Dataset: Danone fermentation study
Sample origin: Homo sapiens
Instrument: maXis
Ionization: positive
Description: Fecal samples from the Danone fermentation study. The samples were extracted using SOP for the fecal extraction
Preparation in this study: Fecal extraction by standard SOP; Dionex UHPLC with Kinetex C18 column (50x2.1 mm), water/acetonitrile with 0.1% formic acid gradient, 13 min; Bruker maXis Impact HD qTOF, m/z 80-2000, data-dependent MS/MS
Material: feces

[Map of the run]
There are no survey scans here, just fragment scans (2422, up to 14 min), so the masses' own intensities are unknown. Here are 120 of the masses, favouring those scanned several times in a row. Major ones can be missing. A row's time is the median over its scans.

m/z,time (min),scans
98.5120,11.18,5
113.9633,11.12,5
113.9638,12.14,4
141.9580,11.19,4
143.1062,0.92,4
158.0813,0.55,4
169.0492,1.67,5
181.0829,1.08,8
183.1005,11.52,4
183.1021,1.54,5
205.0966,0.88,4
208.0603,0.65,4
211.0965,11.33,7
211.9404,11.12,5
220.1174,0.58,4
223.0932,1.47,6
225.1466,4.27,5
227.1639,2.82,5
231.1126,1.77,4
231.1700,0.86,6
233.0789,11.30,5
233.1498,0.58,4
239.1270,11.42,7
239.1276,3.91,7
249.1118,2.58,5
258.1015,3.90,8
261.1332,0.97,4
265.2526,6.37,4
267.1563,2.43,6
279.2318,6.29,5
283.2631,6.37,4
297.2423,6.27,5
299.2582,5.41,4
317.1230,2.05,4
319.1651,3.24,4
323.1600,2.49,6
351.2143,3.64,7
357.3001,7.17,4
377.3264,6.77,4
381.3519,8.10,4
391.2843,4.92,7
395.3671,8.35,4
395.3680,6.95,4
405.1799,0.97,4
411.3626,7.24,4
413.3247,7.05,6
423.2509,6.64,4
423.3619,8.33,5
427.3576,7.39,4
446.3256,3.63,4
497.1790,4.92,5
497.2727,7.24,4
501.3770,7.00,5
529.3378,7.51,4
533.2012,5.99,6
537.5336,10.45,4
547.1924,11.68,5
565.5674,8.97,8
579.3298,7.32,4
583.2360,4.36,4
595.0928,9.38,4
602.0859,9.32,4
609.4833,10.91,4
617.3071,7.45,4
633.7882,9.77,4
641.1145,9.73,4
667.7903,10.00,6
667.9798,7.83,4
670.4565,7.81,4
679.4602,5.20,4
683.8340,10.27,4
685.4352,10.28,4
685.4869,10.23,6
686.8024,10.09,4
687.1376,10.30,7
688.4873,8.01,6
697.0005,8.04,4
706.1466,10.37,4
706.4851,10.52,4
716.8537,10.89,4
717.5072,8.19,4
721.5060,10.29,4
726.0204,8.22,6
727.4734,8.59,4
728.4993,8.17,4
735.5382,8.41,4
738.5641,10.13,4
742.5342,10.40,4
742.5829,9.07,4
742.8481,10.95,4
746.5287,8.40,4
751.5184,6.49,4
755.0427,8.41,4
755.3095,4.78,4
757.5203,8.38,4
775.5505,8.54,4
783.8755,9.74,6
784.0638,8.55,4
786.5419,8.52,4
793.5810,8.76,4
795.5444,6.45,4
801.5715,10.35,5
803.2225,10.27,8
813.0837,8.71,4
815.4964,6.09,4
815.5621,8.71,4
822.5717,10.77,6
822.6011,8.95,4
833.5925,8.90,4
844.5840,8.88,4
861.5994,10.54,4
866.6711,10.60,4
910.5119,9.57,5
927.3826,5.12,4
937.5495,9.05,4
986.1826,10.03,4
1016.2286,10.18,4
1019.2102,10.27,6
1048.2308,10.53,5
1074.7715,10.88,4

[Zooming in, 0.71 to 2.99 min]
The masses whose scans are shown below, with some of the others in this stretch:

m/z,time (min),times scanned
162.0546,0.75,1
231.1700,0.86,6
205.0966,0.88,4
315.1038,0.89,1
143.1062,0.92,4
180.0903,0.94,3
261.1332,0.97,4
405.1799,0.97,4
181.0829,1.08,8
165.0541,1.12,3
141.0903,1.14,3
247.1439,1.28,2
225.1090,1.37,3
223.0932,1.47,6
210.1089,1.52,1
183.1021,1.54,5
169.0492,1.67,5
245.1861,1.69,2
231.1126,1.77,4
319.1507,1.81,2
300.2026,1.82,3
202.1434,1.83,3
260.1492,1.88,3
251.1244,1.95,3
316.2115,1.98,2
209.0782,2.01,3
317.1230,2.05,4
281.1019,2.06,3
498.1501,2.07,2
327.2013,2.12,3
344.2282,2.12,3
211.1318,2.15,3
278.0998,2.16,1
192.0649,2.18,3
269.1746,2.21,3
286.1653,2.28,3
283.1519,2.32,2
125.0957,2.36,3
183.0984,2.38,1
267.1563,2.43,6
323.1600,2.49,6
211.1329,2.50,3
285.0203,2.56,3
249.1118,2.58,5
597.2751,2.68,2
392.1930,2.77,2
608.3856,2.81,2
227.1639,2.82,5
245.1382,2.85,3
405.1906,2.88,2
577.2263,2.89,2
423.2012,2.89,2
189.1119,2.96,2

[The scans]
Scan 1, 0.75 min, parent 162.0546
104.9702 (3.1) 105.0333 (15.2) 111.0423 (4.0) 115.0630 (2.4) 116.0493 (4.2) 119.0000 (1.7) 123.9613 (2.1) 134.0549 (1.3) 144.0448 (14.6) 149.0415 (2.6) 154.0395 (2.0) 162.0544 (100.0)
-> Likely formula C9H7NO2 ([M+H]+, ion C9H8NO2+).
Peaks: 105.0333 C7H5O+; 116.0493 C8H6N+; 144.0448 C9H6NO+; 162.0544 C9H8NO2+ (precursor)

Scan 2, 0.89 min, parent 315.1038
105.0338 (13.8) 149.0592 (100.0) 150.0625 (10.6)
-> Formula: undetermined. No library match.

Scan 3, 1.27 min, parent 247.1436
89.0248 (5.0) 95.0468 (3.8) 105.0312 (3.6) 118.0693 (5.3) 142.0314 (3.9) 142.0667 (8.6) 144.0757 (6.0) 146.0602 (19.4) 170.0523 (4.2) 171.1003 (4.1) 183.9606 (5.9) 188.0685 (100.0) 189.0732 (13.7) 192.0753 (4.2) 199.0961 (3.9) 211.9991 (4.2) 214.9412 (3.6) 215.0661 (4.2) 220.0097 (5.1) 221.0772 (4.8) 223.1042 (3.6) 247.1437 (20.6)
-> Ion formula C14H19N2O2+; adduct and structure open. Much of the strong signal is not assigned to this ion.

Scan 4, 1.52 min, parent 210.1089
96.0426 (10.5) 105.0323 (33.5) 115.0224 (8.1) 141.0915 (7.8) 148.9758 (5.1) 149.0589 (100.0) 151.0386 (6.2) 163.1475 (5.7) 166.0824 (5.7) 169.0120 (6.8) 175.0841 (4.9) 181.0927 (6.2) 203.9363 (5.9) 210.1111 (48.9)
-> Fragments with one fitting formula: 141.0915 C8H13O2+. Formula: undetermined. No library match.

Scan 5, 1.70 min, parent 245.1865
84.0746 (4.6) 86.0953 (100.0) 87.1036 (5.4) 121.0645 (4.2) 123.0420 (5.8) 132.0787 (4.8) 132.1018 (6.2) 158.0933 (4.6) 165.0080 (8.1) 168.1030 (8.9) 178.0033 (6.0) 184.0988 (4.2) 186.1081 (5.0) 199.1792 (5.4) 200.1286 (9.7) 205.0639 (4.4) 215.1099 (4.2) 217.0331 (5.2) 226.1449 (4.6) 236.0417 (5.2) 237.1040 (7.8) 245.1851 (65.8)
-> Likely formula C12H24N2O3 ([M+H]+, ion C12H25N2O3+). Likely class: Carboxylic acids and derivatives.
Candidates for C12H24N2O3 [M+H]+, with the chance of each: Leucylleucine, CC(C)CC(N)C(=O)NC(CC(C)C)C(=O)O, p=26%; H-Leu-Ile-OH, CCC(C)C(NC(=O)C(N)CC(C)C)C(=O)O, p=12%; H-Ile-Leu-OH, CCC(C)C(N)C(=O)NC(CC(C)C)C(=O)O, p=4%; not listed, p=58%
Peaks: 86.0953 C5H12N+; 121.0645 C8H9O+; 132.1018 C6H14NO2+; 199.1792 C11H23N2O+; 200.1286 C10H18NO3+; 245.1851 C12H25N2O3+ (precursor)

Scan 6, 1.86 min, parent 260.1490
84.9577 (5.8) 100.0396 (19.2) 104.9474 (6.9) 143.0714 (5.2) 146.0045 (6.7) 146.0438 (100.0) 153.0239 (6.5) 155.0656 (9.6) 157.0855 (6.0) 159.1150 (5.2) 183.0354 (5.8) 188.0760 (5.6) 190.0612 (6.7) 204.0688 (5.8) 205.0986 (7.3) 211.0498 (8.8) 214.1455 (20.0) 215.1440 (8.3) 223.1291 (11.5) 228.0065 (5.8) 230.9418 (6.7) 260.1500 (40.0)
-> Ion formula C12H22NO5+; adduct and structure open.
Peaks: 100.0396 C4H6NO2+; 146.0438 C5H8NO4+; 157.0855 C8H13O3+; 260.1500 C12H22NO5+ (precursor)

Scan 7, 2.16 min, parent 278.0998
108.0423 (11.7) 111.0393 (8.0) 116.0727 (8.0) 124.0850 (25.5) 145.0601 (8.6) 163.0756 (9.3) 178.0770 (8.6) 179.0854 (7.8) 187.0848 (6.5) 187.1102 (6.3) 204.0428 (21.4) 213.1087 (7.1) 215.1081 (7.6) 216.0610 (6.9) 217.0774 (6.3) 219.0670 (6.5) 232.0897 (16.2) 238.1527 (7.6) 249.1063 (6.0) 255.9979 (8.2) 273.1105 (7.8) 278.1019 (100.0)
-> Fragments with one fitting formula: 145.0601 C5H9N2O3+. Formula: undetermined. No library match.

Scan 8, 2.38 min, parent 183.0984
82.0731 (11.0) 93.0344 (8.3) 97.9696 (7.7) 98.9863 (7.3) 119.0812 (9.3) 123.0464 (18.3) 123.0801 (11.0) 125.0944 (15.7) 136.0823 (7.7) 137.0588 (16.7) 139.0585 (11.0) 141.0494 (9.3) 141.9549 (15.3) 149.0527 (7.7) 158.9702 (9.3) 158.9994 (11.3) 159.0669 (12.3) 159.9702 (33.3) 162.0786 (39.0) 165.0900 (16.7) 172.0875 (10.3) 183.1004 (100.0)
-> Mass differences fit CH2O2 + H2O to 119.0812. Fragments with one fitting formula: 119.0812 C4H11N2O2+. Formula: undetermined. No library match.

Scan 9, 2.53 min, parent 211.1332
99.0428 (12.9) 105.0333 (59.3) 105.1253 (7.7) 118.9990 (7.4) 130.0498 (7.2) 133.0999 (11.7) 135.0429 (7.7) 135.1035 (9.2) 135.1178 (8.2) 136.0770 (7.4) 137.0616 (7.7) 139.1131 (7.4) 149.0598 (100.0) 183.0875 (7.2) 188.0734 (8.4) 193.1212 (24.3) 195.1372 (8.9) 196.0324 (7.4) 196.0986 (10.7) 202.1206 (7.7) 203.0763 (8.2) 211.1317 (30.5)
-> Ion formula C12H19O3+; adduct and structure open.
Peaks: 105.0333 C7H5O+; 149.0598 C9H9O2+; 193.1212 C12H17O2+; 211.1317 C12H19O3+ (precursor)

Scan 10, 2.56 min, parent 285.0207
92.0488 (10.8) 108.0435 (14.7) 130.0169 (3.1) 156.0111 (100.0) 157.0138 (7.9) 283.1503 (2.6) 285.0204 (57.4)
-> Putatively Sulfachloropyridazine (C10H9ClN4O2S, [M+H]+): Nc1ccc(S(=O)(=O)Nc2ccc(Cl)nn2)cc1 Alternative with the same formula: Sulfaclozine (Nc1ccc(S(=O)(=O)Nc2cncc(Cl)n2)cc1).
Peaks: 92.0488 C6H6N+; 108.0435 C6H6NO+; 130.0169 C4H5ClN3+; 156.0111 C6H6NO2S+; 285.0204 C10H10ClN4O2S+ (precursor)

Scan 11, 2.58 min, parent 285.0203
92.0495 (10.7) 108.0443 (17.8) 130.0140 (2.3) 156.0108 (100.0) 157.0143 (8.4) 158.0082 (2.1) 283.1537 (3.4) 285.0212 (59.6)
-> [M+H]+ of C10H9ClN4O2S: Sulfachloropyridazine, Nc1ccc(S(=O)(=O)Nc2ccc(Cl)nn2)cc1. Likely class: Benzene and substituted derivatives.
Candidates for C10H9ClN4O2S [M+H]+, with the chance of each: Sulfachloropyridazine, Nc1ccc(S(=O)(=O)Nc2ccc(Cl)nn2)cc1, p=91%; Sulfaclozine, Nc1ccc(S(=O)(=O)Nc2cncc(Cl)n2)cc1, p=4%; not listed, p=5%
Peaks: 92.0495 C6H6N+ (*c1ccc(N)cc1); 108.0443 C6H6NO+; 156.0108 C6H6NO2S+ (*S(=O)(=O)c1ccc(N)cc1); 285.0212 C10H10ClN4O2S+ (precursor)

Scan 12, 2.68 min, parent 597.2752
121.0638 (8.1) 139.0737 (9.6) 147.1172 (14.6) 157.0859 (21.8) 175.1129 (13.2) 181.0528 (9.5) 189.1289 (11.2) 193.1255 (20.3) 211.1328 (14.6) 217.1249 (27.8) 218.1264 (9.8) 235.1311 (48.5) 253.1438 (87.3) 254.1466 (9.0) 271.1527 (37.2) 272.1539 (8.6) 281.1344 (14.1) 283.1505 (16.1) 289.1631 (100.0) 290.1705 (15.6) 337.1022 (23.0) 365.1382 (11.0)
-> Likely formula C26H44O15 ([M+H]+, ion C26H45O15+).
Peaks: 121.0638 C8H9O+; 147.1172 C11H15+; 157.0859 C8H13O3+; 211.1328 C12H19O3+; 235.1311 C14H19O3+; 253.1438 C14H21O4+; 271.1527 C14H23O5+; 289.1631 C14H25O6+

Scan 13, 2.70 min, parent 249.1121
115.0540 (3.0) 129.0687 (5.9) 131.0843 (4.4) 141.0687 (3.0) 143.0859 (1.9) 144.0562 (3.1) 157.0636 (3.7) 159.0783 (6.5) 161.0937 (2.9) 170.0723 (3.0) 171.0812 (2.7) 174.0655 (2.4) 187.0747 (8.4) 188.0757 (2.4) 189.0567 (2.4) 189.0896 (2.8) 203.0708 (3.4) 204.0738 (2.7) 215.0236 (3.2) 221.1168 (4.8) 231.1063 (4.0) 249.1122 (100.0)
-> Ion formula C14H17O4+; adduct and structure open.
Peaks: 115.0540 C9H7+; 129.0687 C10H9+; 131.0843 C10H11+; 141.0687 C11H9+; 143.0859 C11H11+; 144.0562 C10H8O+•; 157.0636 C11H9O+; 170.0723 C12H10O+•; 187.0747 C12H11O2+; 189.0896 C12H13O2+; 203.0708 C12H11O3+; 221.1168 C13H17O3+; 249.1122 C14H17O4+ (precursor)

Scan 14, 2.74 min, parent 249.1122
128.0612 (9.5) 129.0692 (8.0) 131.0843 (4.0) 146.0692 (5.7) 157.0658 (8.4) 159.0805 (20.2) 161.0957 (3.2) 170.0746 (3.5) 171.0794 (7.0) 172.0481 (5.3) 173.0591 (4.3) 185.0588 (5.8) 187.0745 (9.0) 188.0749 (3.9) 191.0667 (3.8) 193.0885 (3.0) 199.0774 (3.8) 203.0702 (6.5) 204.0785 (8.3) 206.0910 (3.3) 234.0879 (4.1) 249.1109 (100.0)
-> Ion formula C14H17O4+; adduct and structure open.
Candidates for C14H16O4 [M+H]+, with the chance of each: C=C(C)C=CC1=C(C)C(=O)C(OC)=C(OC)C1=O, p=6%; COC(=O)C1(C)CCc2cc(OC)ccc2C1=O, p=5%; COC(=O)C1(C)CCc2ccc(OC)cc2C1=O, p=3%; not listed, p=86%
Peaks: 128.0612 C10H8+•; 129.0692 C10H9+; 131.0843 C10H11+; 159.0805 C11H11O+; 161.0957 C11H13O+; 171.0794 C12H11O+; 173.0591 C11H9O2+; 185.0588 C12H9O2+; 187.0745 C12H11O2+; 203.0702 C12H11O3+; 204.0785 C12H12O3+•; 234.0879 C13H14O4+•; 249.1109 C14H17O4+ (precursor)

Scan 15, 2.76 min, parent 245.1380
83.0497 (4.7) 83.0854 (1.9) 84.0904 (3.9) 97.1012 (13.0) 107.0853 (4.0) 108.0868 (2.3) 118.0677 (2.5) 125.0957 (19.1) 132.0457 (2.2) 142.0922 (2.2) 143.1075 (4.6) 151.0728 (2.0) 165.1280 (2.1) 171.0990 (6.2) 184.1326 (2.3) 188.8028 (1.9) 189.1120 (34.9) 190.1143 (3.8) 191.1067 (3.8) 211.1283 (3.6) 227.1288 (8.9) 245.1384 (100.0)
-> Ion formula C12H21O5+; adduct and structure open.
Peaks: 83.0497 C5H7O+; 83.0854 C6H11+; 97.1012 C7H13+; 107.0853 C8H11+; 125.0957 C8H13O+; 165.1280 C11H17O+; 189.1120 C9H17O4+; 191.1067 C12H15O2+; 245.1384 C12H21O5+ (precursor)

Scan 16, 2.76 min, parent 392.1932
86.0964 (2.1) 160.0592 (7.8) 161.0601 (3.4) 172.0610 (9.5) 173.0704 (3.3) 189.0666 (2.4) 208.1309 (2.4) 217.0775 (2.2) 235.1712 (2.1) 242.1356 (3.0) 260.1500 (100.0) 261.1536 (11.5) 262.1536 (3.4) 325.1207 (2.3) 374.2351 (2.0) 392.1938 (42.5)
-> Likely formula C18H25N5O5 ([M+H]+, ion C18H26N5O5+). Likely class: Purine nucleosides.
Candidates for C18H25N5O5 [M+H]+, with the chance of each: CCCCCC(O)c1cnc2c3ncn(C4OC(CO)C(O)C4O)c3ncn12 (in silico), p=19%; CCCCCC(O)C#Cc1nc(N)c2ncn(C3OC(CO)C(O)C3O)c2n1, p=12%; not listed, p=69%
Peaks: 160.0592 C6H10NO4+; 260.1500 C13H18N5O+; 392.1938 C18H26N5O5+ (precursor)

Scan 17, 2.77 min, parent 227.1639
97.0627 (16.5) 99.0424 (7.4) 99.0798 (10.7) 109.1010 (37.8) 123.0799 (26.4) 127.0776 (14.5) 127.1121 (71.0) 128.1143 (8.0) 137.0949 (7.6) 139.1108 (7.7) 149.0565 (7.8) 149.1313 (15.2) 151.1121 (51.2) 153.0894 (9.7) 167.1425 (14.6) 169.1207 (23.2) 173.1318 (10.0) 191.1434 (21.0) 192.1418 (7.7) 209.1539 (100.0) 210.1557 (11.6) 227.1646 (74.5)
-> Likely formula C13H22O3 ([M+H]+, ion C13H23O3+).
Candidates for C13H22O3 [M+H]+, with the chance of each: 6,6-dimethyl-2,5,10-undecanetrione, CC(=O)CCCC(C)(C)C(=O)CCC(C)=O, p=19%; not listed, p=81%
Peaks: 99.0798 C6H11O+; 109.1010 C8H13+; 123.0799 C8H11O+; 127.1121 C8H15O+; 137.0949 C9H13O+; 139.1108 C9H15O+; 149.1313 C11H17+; 151.1121 C10H15O+; 167.1425 C11H19O+; 173.1318 C13H17+; 191.1434 C13H19O+; 209.1539 C13H21O2+; 227.1646 C13H23O3+ (precursor)

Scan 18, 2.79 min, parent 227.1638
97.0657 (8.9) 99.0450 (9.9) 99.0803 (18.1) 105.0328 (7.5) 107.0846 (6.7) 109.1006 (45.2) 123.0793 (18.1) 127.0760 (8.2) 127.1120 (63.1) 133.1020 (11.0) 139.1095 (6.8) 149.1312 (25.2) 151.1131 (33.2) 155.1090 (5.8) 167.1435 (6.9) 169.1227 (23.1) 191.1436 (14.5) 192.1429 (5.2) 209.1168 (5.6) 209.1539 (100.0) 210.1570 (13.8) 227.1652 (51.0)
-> Ion formula C13H23O3+; adduct and structure open.
Peaks: 99.0803 C6H11O+; 105.0328 C7H5O+; 107.0846 C8H11+; 109.1006 C8H13+; 123.0793 C8H11O+; 127.0760 C7H11O2+; 127.1120 C8H15O+; 149.1312 C11H17+; 167.1435 C11H19O+; 169.1227 C10H17O2+; 191.1436 C13H19O+; 209.1539 C13H21O2+; 227.1652 C13H23O3+ (precursor)

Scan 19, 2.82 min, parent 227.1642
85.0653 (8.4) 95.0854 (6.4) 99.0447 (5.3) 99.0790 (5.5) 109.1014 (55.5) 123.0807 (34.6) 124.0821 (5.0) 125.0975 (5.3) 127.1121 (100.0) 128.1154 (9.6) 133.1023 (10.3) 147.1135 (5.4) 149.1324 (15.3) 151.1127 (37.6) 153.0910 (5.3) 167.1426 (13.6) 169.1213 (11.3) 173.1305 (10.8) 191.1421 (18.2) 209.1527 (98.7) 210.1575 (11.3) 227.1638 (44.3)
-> Ion formula C13H23O3+; adduct and structure open.
Peaks: 85.0653 C5H9O+; 95.0854 C7H11+; 99.0447 C5H7O2+; 109.1014 C8H13+; 123.0807 C8H11O+; 127.1121 C8H15O+; 149.1324 C11H17+; 153.0910 C9H13O2+; 167.1426 C11H19O+; 169.1213 C10H17O2+; 191.1421 C13H19O+; 209.1527 C13H21O2+; 227.1638 C13H23O3+ (precursor)

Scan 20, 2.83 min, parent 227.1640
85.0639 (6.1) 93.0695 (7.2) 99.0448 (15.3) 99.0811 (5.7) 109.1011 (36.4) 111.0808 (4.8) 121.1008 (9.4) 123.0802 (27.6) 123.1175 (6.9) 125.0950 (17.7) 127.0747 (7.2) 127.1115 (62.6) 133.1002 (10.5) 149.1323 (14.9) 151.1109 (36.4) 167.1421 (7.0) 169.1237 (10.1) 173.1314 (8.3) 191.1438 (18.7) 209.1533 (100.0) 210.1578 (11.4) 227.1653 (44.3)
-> Likely formula C13H22O3 ([M+H]+, ion C13H23O3+).
Candidates for C13H22O3 [M+H]+, with the chance of each: 6,6-dimethyl-2,5,10-undecanetrione, CC(=O)CCCC(C)(C)C(=O)CCC(C)=O, p=19%; not listed, p=81%
Peaks: 85.0639 C5H9O+; 93.0695 C7H9+; 99.0448 C5H7O2+; 99.0811 C6H11O+; 109.1011 C8H13+; 111.0808 C7H11O+; 121.1008 C9H13+; 123.0802 C8H11O+; 123.1175 C9H15+; 125.0950 C8H13O+; 127.0747 C7H11O2+; 127.1115 C8H15O+; 133.1002 C10H13+; 149.1323 C11H17+; 151.1109 C10H15O+; 167.1421 C11H19O+; 173.1314 C13H17+; 191.1438 C13H19O+; 209.1533 C13H21O2+; 227.1653 C13H23O3+ (precursor)

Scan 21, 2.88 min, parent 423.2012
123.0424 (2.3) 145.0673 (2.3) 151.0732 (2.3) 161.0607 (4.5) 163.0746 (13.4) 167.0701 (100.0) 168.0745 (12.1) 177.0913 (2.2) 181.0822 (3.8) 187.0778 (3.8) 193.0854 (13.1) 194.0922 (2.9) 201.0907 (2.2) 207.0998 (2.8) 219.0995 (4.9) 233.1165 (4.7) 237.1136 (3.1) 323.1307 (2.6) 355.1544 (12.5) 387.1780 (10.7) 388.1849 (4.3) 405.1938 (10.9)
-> [M+H]+ of C22H30O8; best candidate, uncertain: 5,5'-Dimethoxysecoisolariciresinol, COc1cc(CC(CO)C(CO)Cc2cc(OC)c(O)c(OC)c2)cc(OC)c1O. Likely class: Dibenzylbutane lignans.
Candidates for C22H30O8 [M+H]+, with the chance of each: 5,5'-Dimethoxysecoisolariciresinol, COc1cc(CC(CO)C(CO)Cc2cc(OC)c(O)c(OC)c2)cc(OC)c1O, p=58%; not listed, p=42%
Peaks: 163.0746 C10H11O2+; 167.0701 C9H11O3+; 193.0854 C11H13O3+; 233.1165 C14H17O3+; 355.1544 C21H23O5+; 387.1780 C22H27O6+

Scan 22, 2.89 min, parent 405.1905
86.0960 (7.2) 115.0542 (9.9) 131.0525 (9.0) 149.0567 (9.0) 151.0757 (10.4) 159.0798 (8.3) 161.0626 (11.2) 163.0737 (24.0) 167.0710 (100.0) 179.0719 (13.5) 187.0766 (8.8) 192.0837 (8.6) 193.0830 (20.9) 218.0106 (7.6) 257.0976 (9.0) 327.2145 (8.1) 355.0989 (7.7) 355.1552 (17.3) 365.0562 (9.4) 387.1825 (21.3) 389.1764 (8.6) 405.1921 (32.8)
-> Comes out with scan 21, and together they fit one molecule, C22H30O8, as [M+H]+ there and [M+H-H2O]+ here. So this ion is probably C22H29O7+.
Peaks: 115.0542 C9H7+; 151.0757 C9H11O2+; 159.0798 C11H11O+; 167.0710 C9H11O3+; 355.1552 C21H23O5+; 405.1921 C22H29O7+ (precursor)

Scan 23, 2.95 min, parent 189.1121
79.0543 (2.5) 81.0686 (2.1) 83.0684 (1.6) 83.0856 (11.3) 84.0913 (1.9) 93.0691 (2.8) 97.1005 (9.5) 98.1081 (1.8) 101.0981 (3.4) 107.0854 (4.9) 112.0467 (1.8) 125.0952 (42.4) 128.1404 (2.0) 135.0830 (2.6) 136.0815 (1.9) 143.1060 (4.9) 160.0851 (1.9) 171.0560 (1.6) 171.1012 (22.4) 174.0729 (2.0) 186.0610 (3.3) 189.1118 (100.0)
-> Formula C9H16O4, ion [M+H]+. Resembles Azelaic acid (O=C(O)CCCCCCCC(=O)O) but not peak for peak; possibly an isomer. In shorthand, FA 9:1;O2.
Peaks: 83.0856 C6H11+; 97.1005 C7H13+; 107.0854 C8H11+; 125.0952 C8H13O+; 143.1060 C8H15O2+; 171.1012 C9H15O3+; 189.1118 C9H17O4+ (precursor)

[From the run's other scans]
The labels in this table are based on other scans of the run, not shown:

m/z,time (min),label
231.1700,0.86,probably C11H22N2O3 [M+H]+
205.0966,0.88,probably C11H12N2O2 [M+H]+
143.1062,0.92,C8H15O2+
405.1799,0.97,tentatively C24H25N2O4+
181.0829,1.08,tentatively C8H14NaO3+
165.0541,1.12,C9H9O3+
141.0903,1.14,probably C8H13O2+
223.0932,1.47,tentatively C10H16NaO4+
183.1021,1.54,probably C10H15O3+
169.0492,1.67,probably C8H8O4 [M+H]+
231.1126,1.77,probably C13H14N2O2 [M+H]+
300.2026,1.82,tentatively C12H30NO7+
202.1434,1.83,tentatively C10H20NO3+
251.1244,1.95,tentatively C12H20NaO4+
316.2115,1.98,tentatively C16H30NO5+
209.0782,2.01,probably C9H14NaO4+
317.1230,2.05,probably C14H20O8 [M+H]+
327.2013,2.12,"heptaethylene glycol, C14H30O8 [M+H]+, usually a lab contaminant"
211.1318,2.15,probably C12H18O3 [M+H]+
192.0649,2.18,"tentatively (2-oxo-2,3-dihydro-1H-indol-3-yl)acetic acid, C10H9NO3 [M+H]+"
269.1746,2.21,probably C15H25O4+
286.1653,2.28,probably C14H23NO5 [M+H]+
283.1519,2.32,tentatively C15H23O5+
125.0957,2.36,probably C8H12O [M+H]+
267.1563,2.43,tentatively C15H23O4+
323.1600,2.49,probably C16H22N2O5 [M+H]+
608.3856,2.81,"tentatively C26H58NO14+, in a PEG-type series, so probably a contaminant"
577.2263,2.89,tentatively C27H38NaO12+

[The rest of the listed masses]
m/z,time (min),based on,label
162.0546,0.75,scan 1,probably C9H7NO2 [M+H]+
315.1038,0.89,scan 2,unlabelled
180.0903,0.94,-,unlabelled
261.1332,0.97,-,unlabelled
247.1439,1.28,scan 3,probably C14H19N2O2+ (the spectrum may be mixed)
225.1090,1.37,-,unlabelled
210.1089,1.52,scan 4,unlabelled
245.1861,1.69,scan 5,probably C12H24N2O3 [M+H]+
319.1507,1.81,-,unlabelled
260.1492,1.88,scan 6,C12H22NO5+
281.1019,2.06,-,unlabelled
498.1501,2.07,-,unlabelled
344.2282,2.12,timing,"probably [M+NH4]+ of the molecule that gives 327.2013 (heptaethylene glycol), usually a lab contaminant"
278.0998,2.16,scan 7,unlabelled
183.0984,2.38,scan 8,unlabelled
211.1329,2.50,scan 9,C12H19O3+
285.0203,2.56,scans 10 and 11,"putatively Sulfachloropyridazine or an isomer, C10H9ClN4O2S [M+H]+, often an added standard"
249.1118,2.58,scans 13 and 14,C14H17O4+
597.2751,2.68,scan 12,probably C26H44O15 [M+H]+
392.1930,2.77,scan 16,probably C18H25N5O5 [M+H]+
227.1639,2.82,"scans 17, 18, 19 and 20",probably C13H22O3 [M+H]+
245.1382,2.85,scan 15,C12H21O5+
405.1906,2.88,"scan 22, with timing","probably [M+H-H2O]+ of the molecule that gives 423.2012 (tentatively 5,5'-Dimethoxysecoisolariciresinol)"
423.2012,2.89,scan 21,"tentatively 5,5'-Dimethoxysecoisolariciresinol, C22H30O8 [M+H]+"
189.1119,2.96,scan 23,"tentatively Azelaic acid or an isomer, C9H16O4 [M+H]+"

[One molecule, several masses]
- At 2.12 min, 2 masses probably come from one molecule, heptaethylene glycol (C14H30O8), usually a lab contaminant: 327.2013 [M+H]+ and 344.2282 [M+NH4]+.
- At 2.89 min, 2 masses probably come from one molecule, tentatively 5,5'-Dimethoxysecoisolariciresinol (C22H30O8): 423.2012 [M+H]+ and 405.1906 [M+H-H2O]+.